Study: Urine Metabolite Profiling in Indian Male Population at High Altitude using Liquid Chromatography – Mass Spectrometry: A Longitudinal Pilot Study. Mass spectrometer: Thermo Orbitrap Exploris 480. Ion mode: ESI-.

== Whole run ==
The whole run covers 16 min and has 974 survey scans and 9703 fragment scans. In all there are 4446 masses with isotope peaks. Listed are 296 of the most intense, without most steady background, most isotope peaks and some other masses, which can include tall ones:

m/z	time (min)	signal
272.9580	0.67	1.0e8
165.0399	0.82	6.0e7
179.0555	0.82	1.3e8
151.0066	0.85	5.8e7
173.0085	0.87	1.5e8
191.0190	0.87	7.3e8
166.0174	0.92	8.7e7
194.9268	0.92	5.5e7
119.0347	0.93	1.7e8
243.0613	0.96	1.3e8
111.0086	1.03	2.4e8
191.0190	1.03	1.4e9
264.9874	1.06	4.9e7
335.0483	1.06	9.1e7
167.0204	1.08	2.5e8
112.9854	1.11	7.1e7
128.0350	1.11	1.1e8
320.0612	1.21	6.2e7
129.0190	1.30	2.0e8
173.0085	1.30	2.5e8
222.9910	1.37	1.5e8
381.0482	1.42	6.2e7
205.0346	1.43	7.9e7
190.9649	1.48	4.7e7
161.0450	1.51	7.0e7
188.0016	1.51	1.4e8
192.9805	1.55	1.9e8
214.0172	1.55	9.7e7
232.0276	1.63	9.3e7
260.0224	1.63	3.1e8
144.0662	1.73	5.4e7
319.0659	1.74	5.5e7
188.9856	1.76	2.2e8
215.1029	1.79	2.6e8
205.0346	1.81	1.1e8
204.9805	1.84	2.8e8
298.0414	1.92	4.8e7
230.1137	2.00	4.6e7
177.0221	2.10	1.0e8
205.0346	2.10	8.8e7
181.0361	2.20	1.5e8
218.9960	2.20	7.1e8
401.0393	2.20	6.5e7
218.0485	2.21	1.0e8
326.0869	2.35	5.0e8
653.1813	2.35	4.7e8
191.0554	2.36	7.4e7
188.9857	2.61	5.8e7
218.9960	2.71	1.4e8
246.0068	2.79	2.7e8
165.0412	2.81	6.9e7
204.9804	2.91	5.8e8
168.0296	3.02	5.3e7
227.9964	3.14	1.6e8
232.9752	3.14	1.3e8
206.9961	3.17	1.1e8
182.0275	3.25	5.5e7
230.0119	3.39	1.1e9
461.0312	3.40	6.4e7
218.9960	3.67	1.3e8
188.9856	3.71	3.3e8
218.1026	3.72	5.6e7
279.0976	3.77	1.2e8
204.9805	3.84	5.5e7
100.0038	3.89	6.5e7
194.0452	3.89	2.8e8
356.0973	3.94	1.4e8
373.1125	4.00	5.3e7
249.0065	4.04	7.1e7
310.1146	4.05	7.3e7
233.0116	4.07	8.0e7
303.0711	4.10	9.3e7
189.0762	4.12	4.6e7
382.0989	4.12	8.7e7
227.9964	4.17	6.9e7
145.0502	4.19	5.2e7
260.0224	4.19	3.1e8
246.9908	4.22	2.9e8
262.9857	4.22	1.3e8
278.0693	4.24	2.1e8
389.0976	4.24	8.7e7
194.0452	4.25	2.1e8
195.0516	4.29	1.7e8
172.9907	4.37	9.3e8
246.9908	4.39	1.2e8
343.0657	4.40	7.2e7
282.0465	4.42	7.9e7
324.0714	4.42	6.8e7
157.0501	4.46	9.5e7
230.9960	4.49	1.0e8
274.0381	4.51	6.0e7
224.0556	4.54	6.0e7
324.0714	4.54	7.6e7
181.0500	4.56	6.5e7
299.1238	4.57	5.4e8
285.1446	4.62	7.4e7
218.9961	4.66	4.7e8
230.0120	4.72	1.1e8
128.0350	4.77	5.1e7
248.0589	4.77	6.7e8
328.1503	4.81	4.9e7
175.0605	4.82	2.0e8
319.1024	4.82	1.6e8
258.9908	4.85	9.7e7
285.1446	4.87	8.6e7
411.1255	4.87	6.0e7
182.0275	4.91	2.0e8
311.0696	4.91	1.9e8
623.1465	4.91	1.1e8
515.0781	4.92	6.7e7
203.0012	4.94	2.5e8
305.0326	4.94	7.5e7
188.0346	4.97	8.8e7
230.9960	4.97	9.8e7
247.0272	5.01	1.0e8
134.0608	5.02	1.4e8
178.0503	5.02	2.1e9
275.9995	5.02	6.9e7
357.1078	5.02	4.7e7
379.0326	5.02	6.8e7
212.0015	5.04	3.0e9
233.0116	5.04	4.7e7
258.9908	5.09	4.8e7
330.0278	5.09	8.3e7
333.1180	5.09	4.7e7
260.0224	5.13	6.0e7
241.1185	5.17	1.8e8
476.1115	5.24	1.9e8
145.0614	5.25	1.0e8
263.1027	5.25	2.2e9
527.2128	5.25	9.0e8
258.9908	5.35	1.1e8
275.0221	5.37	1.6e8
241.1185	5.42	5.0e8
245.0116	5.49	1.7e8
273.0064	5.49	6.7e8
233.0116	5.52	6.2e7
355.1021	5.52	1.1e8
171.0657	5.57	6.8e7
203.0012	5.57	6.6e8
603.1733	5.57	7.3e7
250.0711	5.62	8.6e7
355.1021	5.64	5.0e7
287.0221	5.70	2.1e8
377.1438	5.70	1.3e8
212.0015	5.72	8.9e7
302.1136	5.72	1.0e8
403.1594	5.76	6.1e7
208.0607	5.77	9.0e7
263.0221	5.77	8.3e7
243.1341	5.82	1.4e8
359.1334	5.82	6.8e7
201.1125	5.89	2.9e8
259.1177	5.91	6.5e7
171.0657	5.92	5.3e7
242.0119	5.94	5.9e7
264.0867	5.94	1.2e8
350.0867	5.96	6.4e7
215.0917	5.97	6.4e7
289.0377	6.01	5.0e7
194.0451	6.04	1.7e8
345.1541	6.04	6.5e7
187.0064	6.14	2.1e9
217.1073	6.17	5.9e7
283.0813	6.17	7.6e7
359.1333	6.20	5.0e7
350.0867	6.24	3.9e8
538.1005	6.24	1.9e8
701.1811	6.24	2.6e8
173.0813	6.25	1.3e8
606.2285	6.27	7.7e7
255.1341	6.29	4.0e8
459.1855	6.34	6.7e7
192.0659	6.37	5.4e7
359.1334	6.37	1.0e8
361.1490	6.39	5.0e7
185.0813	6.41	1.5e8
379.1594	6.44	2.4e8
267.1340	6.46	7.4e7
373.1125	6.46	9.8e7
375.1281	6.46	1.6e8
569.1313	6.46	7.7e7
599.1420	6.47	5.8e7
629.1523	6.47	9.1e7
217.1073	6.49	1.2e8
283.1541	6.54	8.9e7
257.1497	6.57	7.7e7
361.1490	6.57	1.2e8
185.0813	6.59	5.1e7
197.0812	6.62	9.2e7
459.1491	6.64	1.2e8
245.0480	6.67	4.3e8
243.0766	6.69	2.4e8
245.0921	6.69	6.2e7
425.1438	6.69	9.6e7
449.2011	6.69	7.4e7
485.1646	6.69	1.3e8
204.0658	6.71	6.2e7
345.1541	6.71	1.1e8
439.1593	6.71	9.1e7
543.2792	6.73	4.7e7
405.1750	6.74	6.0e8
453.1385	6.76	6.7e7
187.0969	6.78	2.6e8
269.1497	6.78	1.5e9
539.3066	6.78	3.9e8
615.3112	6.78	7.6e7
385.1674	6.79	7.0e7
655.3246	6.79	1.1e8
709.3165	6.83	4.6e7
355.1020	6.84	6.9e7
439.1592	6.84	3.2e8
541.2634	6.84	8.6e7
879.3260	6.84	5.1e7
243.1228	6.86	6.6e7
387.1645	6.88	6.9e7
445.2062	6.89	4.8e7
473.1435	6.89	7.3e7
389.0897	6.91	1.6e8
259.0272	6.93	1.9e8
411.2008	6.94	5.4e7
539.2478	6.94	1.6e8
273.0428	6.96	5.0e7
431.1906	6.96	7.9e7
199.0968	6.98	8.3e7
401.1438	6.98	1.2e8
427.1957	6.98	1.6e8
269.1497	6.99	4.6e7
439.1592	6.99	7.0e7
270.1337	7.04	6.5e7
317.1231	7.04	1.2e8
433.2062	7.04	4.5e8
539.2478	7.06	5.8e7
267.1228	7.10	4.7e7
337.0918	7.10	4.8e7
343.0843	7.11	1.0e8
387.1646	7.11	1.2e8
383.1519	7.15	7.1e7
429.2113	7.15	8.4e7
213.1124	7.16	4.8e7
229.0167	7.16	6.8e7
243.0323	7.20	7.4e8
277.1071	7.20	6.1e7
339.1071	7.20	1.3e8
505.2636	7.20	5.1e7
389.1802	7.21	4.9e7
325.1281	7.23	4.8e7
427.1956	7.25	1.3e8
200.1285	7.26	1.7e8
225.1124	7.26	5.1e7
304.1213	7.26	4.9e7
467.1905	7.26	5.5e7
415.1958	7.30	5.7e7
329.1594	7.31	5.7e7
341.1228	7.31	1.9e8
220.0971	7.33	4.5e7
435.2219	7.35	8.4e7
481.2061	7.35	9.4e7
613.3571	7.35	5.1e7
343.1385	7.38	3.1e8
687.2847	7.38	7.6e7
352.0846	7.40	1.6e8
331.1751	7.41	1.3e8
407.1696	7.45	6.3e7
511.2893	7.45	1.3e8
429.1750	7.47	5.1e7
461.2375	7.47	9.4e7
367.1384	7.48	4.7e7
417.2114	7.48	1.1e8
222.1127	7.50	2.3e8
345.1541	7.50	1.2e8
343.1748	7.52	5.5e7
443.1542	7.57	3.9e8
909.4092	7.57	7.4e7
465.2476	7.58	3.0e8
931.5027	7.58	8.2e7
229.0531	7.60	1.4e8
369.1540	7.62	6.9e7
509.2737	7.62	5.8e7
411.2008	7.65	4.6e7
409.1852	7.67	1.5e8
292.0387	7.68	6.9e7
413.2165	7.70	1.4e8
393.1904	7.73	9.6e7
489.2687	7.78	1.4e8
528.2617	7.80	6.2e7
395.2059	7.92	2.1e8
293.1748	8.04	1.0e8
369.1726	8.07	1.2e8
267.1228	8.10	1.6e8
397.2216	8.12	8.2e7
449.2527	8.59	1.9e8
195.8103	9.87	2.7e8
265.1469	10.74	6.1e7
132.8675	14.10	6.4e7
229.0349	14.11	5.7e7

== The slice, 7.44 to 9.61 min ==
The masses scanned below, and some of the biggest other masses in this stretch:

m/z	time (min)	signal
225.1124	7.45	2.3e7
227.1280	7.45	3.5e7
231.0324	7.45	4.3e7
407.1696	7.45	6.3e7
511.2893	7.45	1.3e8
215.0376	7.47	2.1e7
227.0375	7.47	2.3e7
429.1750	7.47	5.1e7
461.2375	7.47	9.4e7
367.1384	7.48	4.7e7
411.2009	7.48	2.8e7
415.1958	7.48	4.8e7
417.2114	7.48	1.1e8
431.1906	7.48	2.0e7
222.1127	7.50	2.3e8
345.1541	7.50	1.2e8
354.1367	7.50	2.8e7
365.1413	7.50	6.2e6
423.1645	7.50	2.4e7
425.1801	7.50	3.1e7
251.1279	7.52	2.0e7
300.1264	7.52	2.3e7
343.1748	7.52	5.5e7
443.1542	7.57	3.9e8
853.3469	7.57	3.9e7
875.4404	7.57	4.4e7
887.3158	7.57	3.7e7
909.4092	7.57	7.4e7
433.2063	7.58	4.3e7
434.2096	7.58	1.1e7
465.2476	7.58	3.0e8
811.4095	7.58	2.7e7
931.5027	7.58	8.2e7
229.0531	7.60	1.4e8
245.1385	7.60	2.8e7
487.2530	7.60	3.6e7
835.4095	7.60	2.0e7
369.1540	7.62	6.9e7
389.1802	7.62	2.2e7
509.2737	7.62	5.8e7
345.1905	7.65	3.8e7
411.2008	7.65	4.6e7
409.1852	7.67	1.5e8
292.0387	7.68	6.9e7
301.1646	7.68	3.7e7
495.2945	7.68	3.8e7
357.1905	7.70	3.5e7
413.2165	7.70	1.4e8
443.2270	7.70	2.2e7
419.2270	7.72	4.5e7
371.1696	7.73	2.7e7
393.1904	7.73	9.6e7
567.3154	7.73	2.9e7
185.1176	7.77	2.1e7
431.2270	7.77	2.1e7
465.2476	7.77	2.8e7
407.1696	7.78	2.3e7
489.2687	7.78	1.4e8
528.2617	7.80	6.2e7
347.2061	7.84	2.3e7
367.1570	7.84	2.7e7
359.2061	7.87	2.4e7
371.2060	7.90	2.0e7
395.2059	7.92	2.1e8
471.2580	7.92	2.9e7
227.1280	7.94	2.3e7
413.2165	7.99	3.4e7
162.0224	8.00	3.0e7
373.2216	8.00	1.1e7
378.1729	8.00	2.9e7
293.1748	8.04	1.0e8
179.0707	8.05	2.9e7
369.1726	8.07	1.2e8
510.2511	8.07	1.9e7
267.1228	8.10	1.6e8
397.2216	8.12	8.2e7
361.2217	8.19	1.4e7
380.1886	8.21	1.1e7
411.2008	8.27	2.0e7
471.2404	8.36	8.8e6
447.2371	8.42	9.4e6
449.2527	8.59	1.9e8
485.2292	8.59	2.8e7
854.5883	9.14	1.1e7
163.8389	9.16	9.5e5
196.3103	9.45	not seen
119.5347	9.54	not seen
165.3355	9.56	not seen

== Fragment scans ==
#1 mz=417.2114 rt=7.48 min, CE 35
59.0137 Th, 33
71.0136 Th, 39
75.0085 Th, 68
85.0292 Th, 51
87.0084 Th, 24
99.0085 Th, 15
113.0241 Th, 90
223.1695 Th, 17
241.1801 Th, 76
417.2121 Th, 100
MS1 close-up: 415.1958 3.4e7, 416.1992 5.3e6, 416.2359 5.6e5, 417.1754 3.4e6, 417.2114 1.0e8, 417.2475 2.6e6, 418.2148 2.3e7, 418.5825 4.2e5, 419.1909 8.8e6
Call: C20H33O9-; most likely C20H34O9 as [M-H]-. No structure assigned. Confidence 0.99.
Peaks:
59.0137 C2H3O2-
71.0136 C3H3O2-
75.0085 C2H3O3-
85.0292 C4H5O2-
87.0084 C3H3O3-
99.0085 C4H3O3-
113.0241 C5H5O3-
223.1695 C14H23O2- loss of C6H10O7
241.1801 C14H25O3- loss of C6H8O6
417.2121 precursor

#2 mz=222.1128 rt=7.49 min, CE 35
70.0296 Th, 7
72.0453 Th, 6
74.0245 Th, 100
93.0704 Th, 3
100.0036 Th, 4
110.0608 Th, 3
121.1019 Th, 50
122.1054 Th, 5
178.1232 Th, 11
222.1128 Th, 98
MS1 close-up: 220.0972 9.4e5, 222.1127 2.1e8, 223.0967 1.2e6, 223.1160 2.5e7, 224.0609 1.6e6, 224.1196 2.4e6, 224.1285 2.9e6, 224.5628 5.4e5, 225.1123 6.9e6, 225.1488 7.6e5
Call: C12H16NO3-; most likely C12H17NO3 as [M-H]-. No structure assigned. Confidence 0.99. Likely class: Carboxylic acids and derivatives.
Peaks:
70.0296 C3H4NO- loss of C9H12O2
72.0453 C3H6NO- loss of C9H10O2
74.0245 C2H4NO2- loss of C10H12O
121.1019 C9H13- loss of C3H3NO3
178.1232 C11H16NO- loss of CO2
222.1128 precursor

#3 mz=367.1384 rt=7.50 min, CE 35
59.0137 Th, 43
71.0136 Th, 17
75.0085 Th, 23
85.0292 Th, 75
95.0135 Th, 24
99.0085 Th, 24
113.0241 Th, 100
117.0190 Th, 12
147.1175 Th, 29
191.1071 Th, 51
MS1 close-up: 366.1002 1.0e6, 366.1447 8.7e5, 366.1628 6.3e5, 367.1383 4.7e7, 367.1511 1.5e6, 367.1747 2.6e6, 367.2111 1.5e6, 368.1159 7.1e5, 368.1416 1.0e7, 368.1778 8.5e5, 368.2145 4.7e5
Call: C18H23O8-; most likely C18H24O8 as [M-H]-. No structure assigned. Confidence 0.99. Likely class: Organooxygen compounds.
Peaks:
59.0137 C2H3O2-
71.0136 C3H3O2-
75.0085 C2H3O3-
85.0292 C4H5O2-
95.0135 C5H3O2-
99.0085 C4H3O3-
113.0241 C5H5O3-
117.0190 C4H5O4-
147.1175 C11H15-
191.1071 C12H15O2- loss of C6H8O6

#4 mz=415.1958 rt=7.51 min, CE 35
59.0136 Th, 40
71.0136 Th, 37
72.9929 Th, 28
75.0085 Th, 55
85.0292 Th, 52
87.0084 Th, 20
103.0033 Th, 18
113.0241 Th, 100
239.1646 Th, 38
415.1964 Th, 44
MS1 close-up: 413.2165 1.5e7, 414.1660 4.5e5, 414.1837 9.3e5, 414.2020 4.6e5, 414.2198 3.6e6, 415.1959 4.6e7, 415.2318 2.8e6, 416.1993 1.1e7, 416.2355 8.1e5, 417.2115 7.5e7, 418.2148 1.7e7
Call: C20H31O9-; most likely C20H32O9 as [M-H]-. No structure assigned. Confidence 0.98.
Peaks:
59.0136 C2H3O2-
71.0136 C3H3O2-
72.9929 C2HO3-
75.0085 C2H3O3-
85.0292 C4H5O2-
87.0084 C3H3O3-
103.0033 C3H3O4-
113.0241 C5H5O3-
239.1646 C14H23O3- loss of C6H8O6
415.1964 precursor

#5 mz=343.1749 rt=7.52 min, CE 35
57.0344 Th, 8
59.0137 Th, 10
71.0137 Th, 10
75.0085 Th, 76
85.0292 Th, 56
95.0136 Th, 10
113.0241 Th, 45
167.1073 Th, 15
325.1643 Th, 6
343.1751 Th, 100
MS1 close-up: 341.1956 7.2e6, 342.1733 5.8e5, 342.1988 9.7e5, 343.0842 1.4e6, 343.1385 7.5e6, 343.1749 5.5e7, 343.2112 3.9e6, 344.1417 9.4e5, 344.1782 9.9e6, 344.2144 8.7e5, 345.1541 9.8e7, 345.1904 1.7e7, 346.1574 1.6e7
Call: C17H27O7-; most likely C17H28O7 as [M-H]-. No structure assigned. Confidence 0.99.
Peaks:
57.0344 C3H5O-
59.0137 C2H3O2-
71.0137 C3H3O2-
75.0085 C2H3O3-
85.0292 C4H5O2-
95.0136 C5H3O2-
113.0241 C5H5O3-
167.1073 C10H15O2- loss of C7H12O5
325.1643 C17H25O6- loss of H2O
343.1751 precursor

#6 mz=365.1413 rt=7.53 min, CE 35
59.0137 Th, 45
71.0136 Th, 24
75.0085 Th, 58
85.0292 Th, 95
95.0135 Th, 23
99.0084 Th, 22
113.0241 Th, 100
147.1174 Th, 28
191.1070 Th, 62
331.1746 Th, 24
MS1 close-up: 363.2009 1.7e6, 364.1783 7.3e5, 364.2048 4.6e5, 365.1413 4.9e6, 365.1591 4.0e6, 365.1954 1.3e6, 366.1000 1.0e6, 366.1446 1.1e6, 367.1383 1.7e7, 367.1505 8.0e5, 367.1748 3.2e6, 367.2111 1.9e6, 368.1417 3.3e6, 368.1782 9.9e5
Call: Ion formula C19H25O5S-; adduct and structure open. Another ion of the same compound would help confirm this. Confidence 0.92.
Peaks:
59.0137 C2H3O2-
71.0136 C3H3O2-
75.0085 C2H3O3-
85.0292 C4H5O2-
95.0135 C5H3O2-
99.0084 C4H3O3-
113.0241 C5H5O3-
147.1174 C11H15-
191.1070 C12H15O2- loss of C7H10O3S

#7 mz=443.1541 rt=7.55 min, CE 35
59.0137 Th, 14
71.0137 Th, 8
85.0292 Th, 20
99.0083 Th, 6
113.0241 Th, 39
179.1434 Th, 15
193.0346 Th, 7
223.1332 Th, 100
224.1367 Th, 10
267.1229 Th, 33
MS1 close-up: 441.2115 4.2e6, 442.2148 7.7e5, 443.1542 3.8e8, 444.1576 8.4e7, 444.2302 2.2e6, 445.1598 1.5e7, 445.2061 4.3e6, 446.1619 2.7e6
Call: C20H27O11-; most likely C20H28O11 as [M-H]-. No structure assigned. Confidence 0.99.
Ranked candidates for C20H28O11 [M-H]-:
CC12CCC(C(=O)OC3OC(C(=O)O)C(O)C(O)C3O)C(CCC(=O)O)C1CCC2=O 0.10
CCCCCc1oc(CCC(=O)OC2OC(C(=O)O)C(O)C(O)C2O)c(C(=O)O)c1C (in silico) 0.03
none of these 0.87
Peaks:
59.0137 C2H3O2-
71.0137 C3H3O2-
85.0292 C4H5O2-
99.0083 C4H3O3-
113.0241 C5H5O3-
179.1434 C12H19O-
193.0346 C6H9O7-
223.1332 C13H19O3-
267.1229 C14H19O5- loss of C6H8O6

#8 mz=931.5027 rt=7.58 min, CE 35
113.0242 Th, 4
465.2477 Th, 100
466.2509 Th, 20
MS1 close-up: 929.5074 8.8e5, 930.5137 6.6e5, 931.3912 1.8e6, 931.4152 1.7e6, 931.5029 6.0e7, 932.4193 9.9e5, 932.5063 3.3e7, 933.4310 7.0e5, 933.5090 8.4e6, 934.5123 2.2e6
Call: Ion formula C50H75O16-; adduct and structure open. Confidence 0.94. Likely class: Steroids and steroid derivatives.
Peaks:
465.2477 C25H37O8-

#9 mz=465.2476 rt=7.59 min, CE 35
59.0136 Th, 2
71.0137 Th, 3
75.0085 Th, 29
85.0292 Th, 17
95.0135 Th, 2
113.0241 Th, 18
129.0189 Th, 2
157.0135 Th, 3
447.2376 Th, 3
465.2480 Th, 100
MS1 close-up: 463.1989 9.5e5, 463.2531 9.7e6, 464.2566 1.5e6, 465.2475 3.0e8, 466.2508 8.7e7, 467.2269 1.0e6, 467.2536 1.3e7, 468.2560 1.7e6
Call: Neutral formula C25H38O8 ([M-H]-); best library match Androsterone glucuronide, SMILES CC12CCC3C(CCC4CC(OC5OC(C(=O)O)C(O)C(O)C5O)CCC43C)C1CCC2=O. Stereochemistry is not determined. (Lipids and lipid-like molecules > Steroids and steroid derivatives).
Peaks:
59.0136 C2H3O2-
71.0137 C3H3O2-
75.0085 C2H3O3-
85.0292 C4H5O2-
95.0135 C5H3O2-
113.0241 C5H5O3-
157.0135 C6H5O5-
447.2376 C25H35O7- loss of H2O
465.2480 precursor

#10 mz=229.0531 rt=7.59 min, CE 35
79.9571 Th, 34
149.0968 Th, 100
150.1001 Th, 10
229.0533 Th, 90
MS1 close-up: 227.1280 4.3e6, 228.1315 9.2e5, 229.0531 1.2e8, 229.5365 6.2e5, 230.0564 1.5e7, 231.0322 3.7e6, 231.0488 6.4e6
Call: C10H13O4S-; most likely C10H14O4S as [M-H]-. No structure assigned. Confidence 1.00. Likely class: Organic sulfuric acids and derivatives.
Ranked candidates for C10H14O4S [M-H]-:
thymol sulfate, Cc1ccc(C(C)C)c(OS(=O)(=O)O)c1 0.10
(2-methyl-5-propan-2-ylphenyl) hydrogen sulfate, Cc1ccc(C(C)C)cc1OS(=O)(=O)O 0.09
none of these 0.81
Peaks:
149.0968 C10H13O- loss of SO3
229.0533 precursor

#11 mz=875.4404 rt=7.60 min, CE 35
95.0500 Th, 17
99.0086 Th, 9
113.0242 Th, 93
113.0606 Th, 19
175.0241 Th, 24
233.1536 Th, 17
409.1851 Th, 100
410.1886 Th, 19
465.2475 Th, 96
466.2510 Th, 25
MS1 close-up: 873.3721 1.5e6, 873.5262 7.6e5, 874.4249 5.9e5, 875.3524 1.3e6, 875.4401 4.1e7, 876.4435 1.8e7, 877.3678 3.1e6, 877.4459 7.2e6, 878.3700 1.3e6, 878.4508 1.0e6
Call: Fragments with one fitting formula: 113.0606 C6H9O2-, 113.0242 C5H5O3-, 99.0086 C4H3O3-, 95.0500 C6H7O-. Commonly read as 113.0242 (hexuronic acid or hexose fragment), though other structures fit.

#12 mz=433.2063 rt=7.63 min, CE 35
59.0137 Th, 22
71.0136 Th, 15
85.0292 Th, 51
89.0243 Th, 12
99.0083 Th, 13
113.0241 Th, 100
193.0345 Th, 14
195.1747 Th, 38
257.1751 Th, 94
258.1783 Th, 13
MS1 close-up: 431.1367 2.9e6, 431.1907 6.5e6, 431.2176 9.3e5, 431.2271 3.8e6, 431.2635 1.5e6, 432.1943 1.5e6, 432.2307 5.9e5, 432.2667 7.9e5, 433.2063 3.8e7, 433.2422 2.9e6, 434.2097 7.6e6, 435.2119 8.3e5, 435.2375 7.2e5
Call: Ion formula C20H33O10-; adduct and structure open. Confidence 1.00.
Peaks:
59.0137 C2H3O2-
71.0136 C3H3O2-
85.0292 C4H5O2-
89.0243 C3H5O3-
99.0083 C4H3O3-
113.0241 C5H5O3-
193.0345 C6H9O7-
195.1747 C13H23O-
257.1751 C14H25O4- loss of C6H8O6

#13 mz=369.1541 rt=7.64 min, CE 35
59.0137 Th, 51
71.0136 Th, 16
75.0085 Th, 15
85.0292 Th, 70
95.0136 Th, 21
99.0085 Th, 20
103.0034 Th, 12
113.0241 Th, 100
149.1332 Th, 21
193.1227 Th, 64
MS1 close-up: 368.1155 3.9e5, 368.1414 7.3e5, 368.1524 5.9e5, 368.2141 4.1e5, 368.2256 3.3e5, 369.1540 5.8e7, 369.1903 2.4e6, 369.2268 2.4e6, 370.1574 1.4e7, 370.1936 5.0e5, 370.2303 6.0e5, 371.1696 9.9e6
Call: C18H25O8-; most likely C18H26O8 as [M-H]-. No structure assigned. Confidence 0.99. Likely class: Organooxygen compounds.
Peaks:
59.0137 C2H3O2-
71.0136 C3H3O2-
75.0085 C2H3O3-
85.0292 C4H5O2-
95.0136 C5H3O2-
99.0085 C4H3O3-
103.0034 C3H3O4-
113.0241 C5H5O3-
149.1332 C11H17-
193.1227 C12H17O2- loss of C6H8O6

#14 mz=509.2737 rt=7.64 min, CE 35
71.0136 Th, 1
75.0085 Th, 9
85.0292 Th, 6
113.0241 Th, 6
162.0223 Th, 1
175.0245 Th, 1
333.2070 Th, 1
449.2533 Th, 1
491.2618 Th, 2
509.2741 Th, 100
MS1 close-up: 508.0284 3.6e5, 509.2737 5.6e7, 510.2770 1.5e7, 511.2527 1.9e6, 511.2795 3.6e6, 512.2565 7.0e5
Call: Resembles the [M-H]- spectrum of Androsterone glucuronide (CC12CCC3C(CCC4CC(OC5OC(C(=O)O)C(O)C(O)C5O)CCC43C)C1CCC2=O, m/z 465.2494); the precursor differs by +C2H4O. Formula C27H42O9, [M-H]-.
Peaks:
71.0136 C3H3O2-
75.0085 C2H3O3-
85.0292 C4H5O2-
113.0241 C5H5O3-
175.0245 C6H7O6-
449.2533 C25H37O7- loss of C2H4O2
509.2741 precursor

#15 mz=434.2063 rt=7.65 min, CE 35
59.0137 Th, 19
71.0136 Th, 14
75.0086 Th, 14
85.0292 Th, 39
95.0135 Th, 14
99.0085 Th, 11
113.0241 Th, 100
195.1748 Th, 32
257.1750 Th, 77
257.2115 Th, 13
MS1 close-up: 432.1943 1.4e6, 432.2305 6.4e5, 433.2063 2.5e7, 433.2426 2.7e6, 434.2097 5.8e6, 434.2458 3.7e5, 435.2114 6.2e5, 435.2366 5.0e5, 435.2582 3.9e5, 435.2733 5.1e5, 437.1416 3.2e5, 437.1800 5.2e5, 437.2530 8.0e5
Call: Fragments with one fitting formula: 113.0241 C5H5O3-, 99.0085 C4H3O3-, 95.0135 C5H3O2-, 85.0292 C4H5O2-, 75.0086 C2H3O3-, 71.0136 C3H3O2-, 59.0137 C2H3O2-. Commonly read as 113.0241 (hexuronic acid or hexose fragment), though other structures fit. Ranked ion formulas (unconfirmed): C16H38NO8P2-, score 0.20.

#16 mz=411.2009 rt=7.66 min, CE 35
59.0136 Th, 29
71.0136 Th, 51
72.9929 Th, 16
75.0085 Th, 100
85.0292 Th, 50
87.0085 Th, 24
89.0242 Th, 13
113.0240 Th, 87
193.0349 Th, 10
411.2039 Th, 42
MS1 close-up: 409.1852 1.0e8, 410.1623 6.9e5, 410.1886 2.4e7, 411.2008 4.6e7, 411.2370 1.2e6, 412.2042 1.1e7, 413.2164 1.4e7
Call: C21H31O8-; most likely C21H32O8 as [M-H]-. No structure assigned. Confidence 0.98.
Peaks:
59.0136 C2H3O2-
71.0136 C3H3O2-
72.9929 C2HO3-
75.0085 C2H3O3-
85.0292 C4H5O2-
87.0085 C3H3O3-
89.0242 C3H5O3-
113.0240 C5H5O3-
193.0349 C6H9O7-
411.2039 precursor

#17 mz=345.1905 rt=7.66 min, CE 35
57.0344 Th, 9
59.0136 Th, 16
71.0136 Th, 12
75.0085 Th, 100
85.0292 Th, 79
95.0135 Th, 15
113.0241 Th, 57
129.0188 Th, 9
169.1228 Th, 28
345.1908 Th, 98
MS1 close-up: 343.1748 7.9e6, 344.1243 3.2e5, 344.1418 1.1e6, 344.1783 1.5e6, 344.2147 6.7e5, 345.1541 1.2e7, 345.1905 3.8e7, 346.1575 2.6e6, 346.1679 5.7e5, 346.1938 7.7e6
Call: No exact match. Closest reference: 19-nortestosterone glucuronide, CC12CCC3C4CCC(=O)C=C4CCC3C1CCC2OC1OC(C(=O)O)C(O)C(O)C1O ([M-H]- 449.2181), shifted by -104.0262 (-C7H4O). So [M-H]- of C17H30O7. Treat the relationship as a lead only.
Peaks:
57.0344 C3H5O-
59.0136 C2H3O2-
71.0136 C3H3O2-
75.0085 C2H3O3-
85.0292 C4H5O2-
95.0135 C5H3O2-
113.0241 C5H5O3-
345.1908 precursor

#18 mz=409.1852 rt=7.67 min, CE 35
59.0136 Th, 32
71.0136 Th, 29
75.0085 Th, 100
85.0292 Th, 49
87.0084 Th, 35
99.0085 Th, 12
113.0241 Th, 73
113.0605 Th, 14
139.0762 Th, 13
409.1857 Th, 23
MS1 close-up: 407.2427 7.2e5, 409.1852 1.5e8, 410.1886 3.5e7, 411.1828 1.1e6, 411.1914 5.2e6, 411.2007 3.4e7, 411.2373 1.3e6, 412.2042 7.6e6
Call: C21H29O8-; most likely C21H30O8 as [M-H]-. No structure assigned. Confidence 0.98.
Peaks:
59.0136 C2H3O2-
71.0136 C3H3O2-
75.0085 C2H3O3-
85.0292 C4H5O2-
87.0084 C3H3O3-
99.0085 C4H3O3-
113.0241 C5H5O3-
113.0605 C6H9O2-
139.0762 C8H11O2-
409.1857 precursor

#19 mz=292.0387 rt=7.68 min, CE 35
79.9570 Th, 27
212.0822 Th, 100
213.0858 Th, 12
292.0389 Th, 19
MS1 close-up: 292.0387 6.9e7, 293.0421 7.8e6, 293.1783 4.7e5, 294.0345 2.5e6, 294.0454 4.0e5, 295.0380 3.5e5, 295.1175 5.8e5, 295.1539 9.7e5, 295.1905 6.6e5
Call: C12H10N3O4S-; most likely C12H11N3O4S as [M-H]-. No structure assigned. Confidence 1.00. Likely class: Organic sulfuric acids and derivatives.
Peaks:
212.0822 C12H10N3O- loss of SO3
292.0389 precursor

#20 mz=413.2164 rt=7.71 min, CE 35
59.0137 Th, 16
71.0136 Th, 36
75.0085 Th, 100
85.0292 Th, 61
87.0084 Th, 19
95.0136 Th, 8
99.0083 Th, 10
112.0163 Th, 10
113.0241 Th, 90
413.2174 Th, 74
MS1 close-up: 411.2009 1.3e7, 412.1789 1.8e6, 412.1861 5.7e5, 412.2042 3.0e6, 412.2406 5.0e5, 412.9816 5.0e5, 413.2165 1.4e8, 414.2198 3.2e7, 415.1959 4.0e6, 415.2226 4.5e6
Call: Ion formula C21H33O8-; adduct and structure open. Confidence 1.00.
Peaks:
59.0137 C2H3O2-
71.0136 C3H3O2-
75.0085 C2H3O3-
85.0292 C4H5O2-
87.0084 C3H3O3-
95.0136 C5H3O2-
99.0083 C4H3O3-
113.0241 C5H5O3-
413.2174 precursor

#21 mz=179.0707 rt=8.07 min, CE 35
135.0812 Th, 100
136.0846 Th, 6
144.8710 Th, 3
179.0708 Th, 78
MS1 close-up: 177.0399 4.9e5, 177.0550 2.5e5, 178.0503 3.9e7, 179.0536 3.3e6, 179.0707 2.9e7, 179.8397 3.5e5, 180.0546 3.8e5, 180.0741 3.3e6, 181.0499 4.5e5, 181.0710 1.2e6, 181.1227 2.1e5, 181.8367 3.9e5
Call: C10H11O3-; most likely C10H12O3 as [M-H]-. No structure assigned. Confidence 0.97.
Peaks:
135.0812 C9H11O- loss of CO2
179.0708 precursor

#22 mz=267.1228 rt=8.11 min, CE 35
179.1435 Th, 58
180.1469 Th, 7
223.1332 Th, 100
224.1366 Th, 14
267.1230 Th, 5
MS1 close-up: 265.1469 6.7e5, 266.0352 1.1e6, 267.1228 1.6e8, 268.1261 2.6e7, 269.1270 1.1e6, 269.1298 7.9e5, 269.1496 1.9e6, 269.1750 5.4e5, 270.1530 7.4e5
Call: C14H19O5-; most likely C14H20O5 as [M-H]-. No structure assigned. Confidence 0.99.
Ranked candidates for C14H20O5 [M-H]-:
CCCCCc1oc(CCC(=O)O)c(C(=O)O)c1C 0.45
2-(2-carboxyethyl)-4,5-dipropylfuran-3-carboxylic acid, CCCc1oc(CCC(=O)O)c(C(=O)O)c1CCC 0.04
none of these 0.51
Peaks:
179.1435 C12H19O- loss of C2O4
223.1332 C13H19O3- loss of CO2
267.1230 precursor

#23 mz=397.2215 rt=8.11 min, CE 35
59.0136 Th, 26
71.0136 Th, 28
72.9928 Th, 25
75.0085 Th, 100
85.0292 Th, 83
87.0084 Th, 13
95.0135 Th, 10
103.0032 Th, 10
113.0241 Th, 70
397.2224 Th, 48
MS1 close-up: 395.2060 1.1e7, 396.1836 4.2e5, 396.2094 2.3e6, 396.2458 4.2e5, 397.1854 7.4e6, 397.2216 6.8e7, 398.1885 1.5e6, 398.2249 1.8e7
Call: C21H33O7-; most likely C21H34O7 as [M-H]-. No structure assigned. Confidence 0.97.
Ranked candidates for C21H34O7 [M-H]-:
CC1=CC(OC2OC(C(=O)O)C(O)C(O)C2O)C2C(C)CCC(C(C)C)C2C1 0.09
CC(C)=CCCC(C)=CCCC(C)=CCOC1OC(C(=O)O)C(O)C(O)C1O 0.04
none of these 0.87
Peaks:
59.0136 C2H3O2-
71.0136 C3H3O2-
72.9928 C2HO3-
75.0085 C2H3O3-
85.0292 C4H5O2-
87.0084 C3H3O3-
95.0135 C5H3O2-
103.0032 C3H3O4-
113.0241 C5H5O3-
397.2224 precursor

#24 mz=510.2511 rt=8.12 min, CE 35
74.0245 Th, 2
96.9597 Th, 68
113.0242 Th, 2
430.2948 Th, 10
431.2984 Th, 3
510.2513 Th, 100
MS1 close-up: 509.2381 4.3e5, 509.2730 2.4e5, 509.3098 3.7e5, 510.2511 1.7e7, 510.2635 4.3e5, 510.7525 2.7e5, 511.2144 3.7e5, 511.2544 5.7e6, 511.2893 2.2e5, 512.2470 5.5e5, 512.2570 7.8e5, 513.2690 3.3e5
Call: C26H40NO7S-; most likely C26H41NO7S as [M-H]-. No structure assigned. Confidence 0.99. Likely class: Steroids and steroid derivatives.
Ranked candidates for C26H41NO7S [M-H]-:
CC(CCC(=O)NCC(=O)O)C1CCC2C3CC=C4CC(OS(=O)(=O)O)CCC4(C)C3CCC12C 0.49
none of these 0.51
Peaks:
96.9597 HO4S-
430.2948 C26H40NO4- loss of SO3
510.2513 precursor

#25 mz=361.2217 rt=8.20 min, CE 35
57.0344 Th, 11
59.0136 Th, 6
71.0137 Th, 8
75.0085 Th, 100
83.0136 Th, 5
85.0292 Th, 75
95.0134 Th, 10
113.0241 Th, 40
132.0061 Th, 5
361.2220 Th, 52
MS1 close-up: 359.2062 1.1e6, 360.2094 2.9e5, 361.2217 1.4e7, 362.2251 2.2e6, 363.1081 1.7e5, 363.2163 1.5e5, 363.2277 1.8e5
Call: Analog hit: Androsterone glucuronide | CC12CCC3C(CCC4CC(OC5OC(C(=O)O)C(O)C(O)C5O)CCC43C)C1CCC2=O | [M-H]- | delta -104.0262 | -C7H4O. So [M-H]- of C18H34O7.
Peaks:
57.0344 C3H5O-
59.0136 C2H3O2-
71.0137 C3H3O2-
75.0085 C2H3O3-
83.0136 C4H3O2-
85.0292 C4H5O2-
95.0134 C5H3O2-
113.0241 C5H5O3-
361.2220 precursor

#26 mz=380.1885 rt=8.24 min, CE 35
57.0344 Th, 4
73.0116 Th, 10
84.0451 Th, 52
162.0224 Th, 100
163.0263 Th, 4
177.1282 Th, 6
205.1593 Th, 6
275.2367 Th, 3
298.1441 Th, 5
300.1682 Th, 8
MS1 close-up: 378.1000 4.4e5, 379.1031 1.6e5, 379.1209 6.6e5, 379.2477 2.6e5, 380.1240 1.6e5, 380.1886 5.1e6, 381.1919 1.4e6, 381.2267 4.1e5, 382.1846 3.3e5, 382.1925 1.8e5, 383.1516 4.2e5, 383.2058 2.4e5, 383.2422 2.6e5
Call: C20H30NO4S-; most likely C20H31NO4S as [M-H]-. No structure assigned. Confidence 0.88. Likely class: Carboxylic acids and derivatives.
Ranked candidates for C20H31NO4S [M-H]-:
CC(=O)NC(CSCc1cc(C(C)(C)C)c(O)c(C(C)(C)C)c1)C(=O)O 0.19
none of these 0.81
Peaks:
73.0116 C3H5S-
84.0451 C4H6NO-
162.0224 C5H8NO3S-
177.1282 C12H17O-
205.1593 C14H21O- loss of C6H9NO3S
298.1441 C18H20NO3-

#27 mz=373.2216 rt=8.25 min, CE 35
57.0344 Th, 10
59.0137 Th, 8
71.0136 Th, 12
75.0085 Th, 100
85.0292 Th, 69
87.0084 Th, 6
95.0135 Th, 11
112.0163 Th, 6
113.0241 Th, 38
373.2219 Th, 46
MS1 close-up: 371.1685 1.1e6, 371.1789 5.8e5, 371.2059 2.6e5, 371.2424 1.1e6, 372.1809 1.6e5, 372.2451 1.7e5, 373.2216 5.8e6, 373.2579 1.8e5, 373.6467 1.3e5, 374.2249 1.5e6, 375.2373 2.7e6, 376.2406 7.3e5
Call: C19H33O7-; most likely C19H34O7 as [M-H]-. No structure assigned. Confidence 0.99.
Peaks:
57.0344 C3H5O-
59.0137 C2H3O2-
71.0136 C3H3O2-
75.0085 C2H3O3-
85.0292 C4H5O2-
87.0084 C3H3O3-
95.0135 C5H3O2-
113.0241 C5H5O3-
373.2219 precursor

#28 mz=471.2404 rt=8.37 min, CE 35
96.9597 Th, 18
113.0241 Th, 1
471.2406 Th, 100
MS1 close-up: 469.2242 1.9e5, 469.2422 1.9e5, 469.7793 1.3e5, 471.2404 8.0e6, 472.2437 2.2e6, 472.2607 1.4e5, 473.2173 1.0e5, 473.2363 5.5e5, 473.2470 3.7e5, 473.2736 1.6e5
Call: C24H39O7S-; most likely C24H40O7S as [M-H]-. No structure assigned. Confidence 0.84. Likely class: Steroids and steroid derivatives.
Ranked candidates for C24H40O7S [M-H]-:
Ursodeoxycholic acid 3-sulfate, CC(CCC(=O)O)C1CCC2C3C(O)CC4CC(OS(=O)(=O)O)CCC4(C)C3CCC12C 0.08
CC(CCCOS(=O)(=O)O)C1CCCC2C1C(O)CC1C2C(O)CC2CC(=O)CCC21C 0.06
Chenodeoxycholic acid sulfate, CC(CCC(=O)O)C1CCC2C3C(OS(=O)(=O)O)CC4CC(O)CCC4(C)C3CCC12C 0.04
3-Ketopetromyzonol sulfate, CC(CCCOS(=O)(=O)O)C1CCC2C3C(O)CC4CC(=O)CCC4(C)C3CC(O)C12C 0.04
CC(CCC(=O)O)C1CCC2C3CCC4CC(O)(OS(=O)(=O)O)CCC4(C)C3CCC12C 0.04
none of these 0.74
Peaks:
96.9597 HO4S-
113.0241 C5H5O3-
471.2406 precursor

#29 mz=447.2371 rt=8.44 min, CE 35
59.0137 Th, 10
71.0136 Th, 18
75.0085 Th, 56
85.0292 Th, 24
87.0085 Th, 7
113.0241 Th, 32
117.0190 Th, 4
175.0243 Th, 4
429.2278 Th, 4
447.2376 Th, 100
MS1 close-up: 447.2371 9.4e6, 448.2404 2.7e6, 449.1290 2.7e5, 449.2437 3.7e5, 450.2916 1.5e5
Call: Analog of Androsterone glucuronide (CC12CCC3C(CCC4CC(OC5OC(C(=O)O)C(O)C(O)C5O)CCC43C)C1CCC2=O); mass difference -18.0106, -H2O. Ion formula C25H35O7-. Most simply water lost: an anhydro form, or an in-source dehydration ion of the same compound, position undetermined. Treat the relationship as a lead only.
Peaks:
59.0137 C2H3O2-
71.0136 C3H3O2-
75.0085 C2H3O3-
85.0292 C4H5O2-
87.0085 C3H3O3-
113.0241 C5H5O3-
117.0190 C4H5O4-
175.0243 C6H7O6-
429.2278 C25H33O6- loss of H2O
447.2376 precursor

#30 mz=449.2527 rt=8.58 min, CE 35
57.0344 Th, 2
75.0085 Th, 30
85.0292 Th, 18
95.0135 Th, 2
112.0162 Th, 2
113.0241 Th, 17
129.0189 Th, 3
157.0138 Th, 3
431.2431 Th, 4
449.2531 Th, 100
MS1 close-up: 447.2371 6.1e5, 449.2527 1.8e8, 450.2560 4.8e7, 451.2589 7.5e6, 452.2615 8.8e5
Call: Ion formula C25H37O7-; adduct and structure open. Confidence 1.00.
Peaks:
57.0344 C3H5O-
75.0085 C2H3O3-
85.0292 C4H5O2-
95.0135 C5H3O2-
113.0241 C5H5O3-
129.0189 C5H5O4-
157.0138 C6H5O5-
431.2431 C25H35O6- loss of H2O
449.2531 precursor

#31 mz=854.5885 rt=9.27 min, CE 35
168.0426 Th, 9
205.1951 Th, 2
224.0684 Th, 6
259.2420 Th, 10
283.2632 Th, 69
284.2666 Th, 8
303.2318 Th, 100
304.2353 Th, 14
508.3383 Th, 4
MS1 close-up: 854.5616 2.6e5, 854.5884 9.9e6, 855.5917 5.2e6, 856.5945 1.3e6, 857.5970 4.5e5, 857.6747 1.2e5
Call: [M+HCOO]- of PC 38:4, C46H84NO8P. Confidence 0.97.
Peaks:
168.0426 C4H11NO4P-
224.0684 C7H15NO5P-
259.2420 C19H31-
283.2632 C18H35O2-
303.2318 C20H31O2-

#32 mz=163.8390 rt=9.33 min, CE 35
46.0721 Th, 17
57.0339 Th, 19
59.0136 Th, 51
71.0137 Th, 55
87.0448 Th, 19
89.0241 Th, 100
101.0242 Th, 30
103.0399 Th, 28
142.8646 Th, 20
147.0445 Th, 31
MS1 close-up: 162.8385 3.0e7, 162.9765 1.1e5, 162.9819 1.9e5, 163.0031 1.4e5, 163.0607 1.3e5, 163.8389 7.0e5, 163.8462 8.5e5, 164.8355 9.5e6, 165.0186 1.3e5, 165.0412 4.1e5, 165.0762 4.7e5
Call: Unassigned. The spectrum may be mixed.

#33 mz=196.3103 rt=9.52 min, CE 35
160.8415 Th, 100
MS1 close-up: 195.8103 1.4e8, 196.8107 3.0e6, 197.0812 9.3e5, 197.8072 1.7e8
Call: Reads as inorganic or metal-containing ion. Confidence 0.80.

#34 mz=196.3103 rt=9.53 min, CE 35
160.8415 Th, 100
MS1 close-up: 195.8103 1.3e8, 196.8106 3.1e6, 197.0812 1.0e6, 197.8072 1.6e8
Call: Reads as inorganic or metal-containing ion. Confidence 0.80.

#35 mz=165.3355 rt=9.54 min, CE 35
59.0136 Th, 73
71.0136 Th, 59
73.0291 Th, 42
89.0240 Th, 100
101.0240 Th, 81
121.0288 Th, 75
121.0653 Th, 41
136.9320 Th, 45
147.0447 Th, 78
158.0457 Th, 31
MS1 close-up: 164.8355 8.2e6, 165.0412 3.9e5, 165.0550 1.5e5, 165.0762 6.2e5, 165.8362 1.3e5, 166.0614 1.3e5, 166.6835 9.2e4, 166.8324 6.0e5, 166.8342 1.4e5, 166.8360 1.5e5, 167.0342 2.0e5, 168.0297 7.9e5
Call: Unknown.

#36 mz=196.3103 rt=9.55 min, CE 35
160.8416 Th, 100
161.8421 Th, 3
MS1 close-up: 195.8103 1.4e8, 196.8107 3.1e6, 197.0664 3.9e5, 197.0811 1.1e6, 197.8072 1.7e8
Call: Reads as inorganic or metal-containing ion. Confidence 0.80.

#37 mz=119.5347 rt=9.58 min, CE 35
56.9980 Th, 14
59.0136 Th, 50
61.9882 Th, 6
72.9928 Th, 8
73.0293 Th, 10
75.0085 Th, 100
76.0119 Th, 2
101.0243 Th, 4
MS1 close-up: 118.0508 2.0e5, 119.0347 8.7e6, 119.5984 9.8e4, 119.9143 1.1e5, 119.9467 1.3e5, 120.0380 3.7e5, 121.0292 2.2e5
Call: Unassigned.

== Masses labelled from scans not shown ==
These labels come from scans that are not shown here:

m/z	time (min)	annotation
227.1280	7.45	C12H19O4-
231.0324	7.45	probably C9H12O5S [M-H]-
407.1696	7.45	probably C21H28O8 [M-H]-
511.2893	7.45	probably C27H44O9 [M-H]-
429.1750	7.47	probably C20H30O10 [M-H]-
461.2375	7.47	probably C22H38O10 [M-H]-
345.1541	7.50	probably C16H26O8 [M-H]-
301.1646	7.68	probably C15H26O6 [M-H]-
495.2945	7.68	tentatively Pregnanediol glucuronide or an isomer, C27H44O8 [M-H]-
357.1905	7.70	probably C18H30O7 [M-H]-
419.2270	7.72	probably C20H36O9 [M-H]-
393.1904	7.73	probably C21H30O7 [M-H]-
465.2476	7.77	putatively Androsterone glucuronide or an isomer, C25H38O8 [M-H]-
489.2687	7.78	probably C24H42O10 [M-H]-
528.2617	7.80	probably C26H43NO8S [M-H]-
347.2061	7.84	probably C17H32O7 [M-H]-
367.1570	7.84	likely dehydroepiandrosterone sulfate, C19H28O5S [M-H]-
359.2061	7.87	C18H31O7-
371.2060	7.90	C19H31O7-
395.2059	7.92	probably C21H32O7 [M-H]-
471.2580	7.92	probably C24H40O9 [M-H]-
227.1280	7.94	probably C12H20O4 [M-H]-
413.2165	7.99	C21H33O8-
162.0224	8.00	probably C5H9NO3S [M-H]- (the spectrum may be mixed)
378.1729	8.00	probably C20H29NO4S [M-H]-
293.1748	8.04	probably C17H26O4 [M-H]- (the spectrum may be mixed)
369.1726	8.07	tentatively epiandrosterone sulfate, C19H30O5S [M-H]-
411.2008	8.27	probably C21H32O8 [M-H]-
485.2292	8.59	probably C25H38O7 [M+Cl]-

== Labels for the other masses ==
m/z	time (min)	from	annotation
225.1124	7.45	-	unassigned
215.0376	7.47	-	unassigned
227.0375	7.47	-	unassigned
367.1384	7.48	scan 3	probably C18H24O8 [M-H]-
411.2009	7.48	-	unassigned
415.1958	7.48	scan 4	probably C20H32O9 [M-H]-
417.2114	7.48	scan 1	probably C20H34O9 [M-H]-
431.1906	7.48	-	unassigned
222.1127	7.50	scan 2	probably C12H17NO3 [M-H]-
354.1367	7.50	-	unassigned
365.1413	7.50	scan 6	probably C19H25O5S-
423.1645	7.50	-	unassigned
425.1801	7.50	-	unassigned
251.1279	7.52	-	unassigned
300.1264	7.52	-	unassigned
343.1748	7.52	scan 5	probably C17H28O7 [M-H]-
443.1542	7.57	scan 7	probably C20H28O11 [M-H]-
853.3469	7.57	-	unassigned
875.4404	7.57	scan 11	unassigned
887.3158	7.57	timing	probably [2M-H]- of the molecule that gives 443.1542 (C20H28O11)
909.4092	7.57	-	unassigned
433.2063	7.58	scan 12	C20H33O10-
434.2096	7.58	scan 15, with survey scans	probably an isotope peak of 433.2063
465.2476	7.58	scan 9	putatively Androsterone glucuronide or an isomer, C25H38O8 [M-H]-
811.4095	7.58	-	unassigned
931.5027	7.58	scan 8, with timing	probably [2M-H]- of the molecule that gives 465.2476 (putatively Androsterone glucuronide or an isomer)
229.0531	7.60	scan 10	probably C10H14O4S [M-H]-
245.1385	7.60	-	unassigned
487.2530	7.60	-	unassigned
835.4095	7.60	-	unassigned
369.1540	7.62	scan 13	probably C18H26O8 [M-H]-
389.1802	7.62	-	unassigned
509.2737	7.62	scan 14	probably C27H42O9 [M-H]-
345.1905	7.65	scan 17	probably C17H30O7 [M-H]-
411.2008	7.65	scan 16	probably C21H32O8 [M-H]-
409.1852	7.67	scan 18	probably C21H30O8 [M-H]-
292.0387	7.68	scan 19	probably C12H11N3O4S [M-H]-
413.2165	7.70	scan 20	C21H33O8-
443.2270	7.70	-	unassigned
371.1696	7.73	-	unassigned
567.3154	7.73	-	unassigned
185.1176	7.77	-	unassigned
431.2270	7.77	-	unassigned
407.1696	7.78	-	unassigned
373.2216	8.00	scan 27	probably C19H34O7 [M-H]-
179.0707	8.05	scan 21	probably C10H12O3 [M-H]-
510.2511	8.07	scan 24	probably C26H41NO7S [M-H]-
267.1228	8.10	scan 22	probably C14H20O5 [M-H]-
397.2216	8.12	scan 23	probably C21H34O7 [M-H]-
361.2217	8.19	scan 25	probably C18H34O7 [M-H]-
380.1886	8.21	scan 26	probably C20H31NO4S [M-H]-
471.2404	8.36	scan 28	probably C24H40O7S [M-H]-
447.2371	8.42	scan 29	C25H35O7-
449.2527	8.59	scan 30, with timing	probably [M-H]- of the molecule that gives 485.2292 (C25H38O7)
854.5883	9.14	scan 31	PC 38:4, C46H84NO8P [M+HCOO]-
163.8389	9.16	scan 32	unassigned
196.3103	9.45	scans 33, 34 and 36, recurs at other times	probably an inorganic or metal-containing ion (not in the survey scan, so doubtful) (perhaps background, or a peak's tail)
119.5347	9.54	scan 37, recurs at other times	unassigned (perhaps background, or a peak's tail)
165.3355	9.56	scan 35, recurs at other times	unassigned (perhaps background, or a peak's tail)

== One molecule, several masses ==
- At 7.57 min, 2 masses probably come from one molecule, C20H28O11: 443.1542 [M-H]- and 887.3158 [2M-H]-.
- At 7.58 min, 2 masses probably come from one molecule, putatively Androsterone glucuronide or an isomer (C25H38O8): 465.2476 [M-H]- and 931.5027 [2M-H]-.
- At 8.59 min, 2 masses probably come from one molecule, C25H38O7: 485.2292 [M+Cl]- and 449.2527 [M-H]-.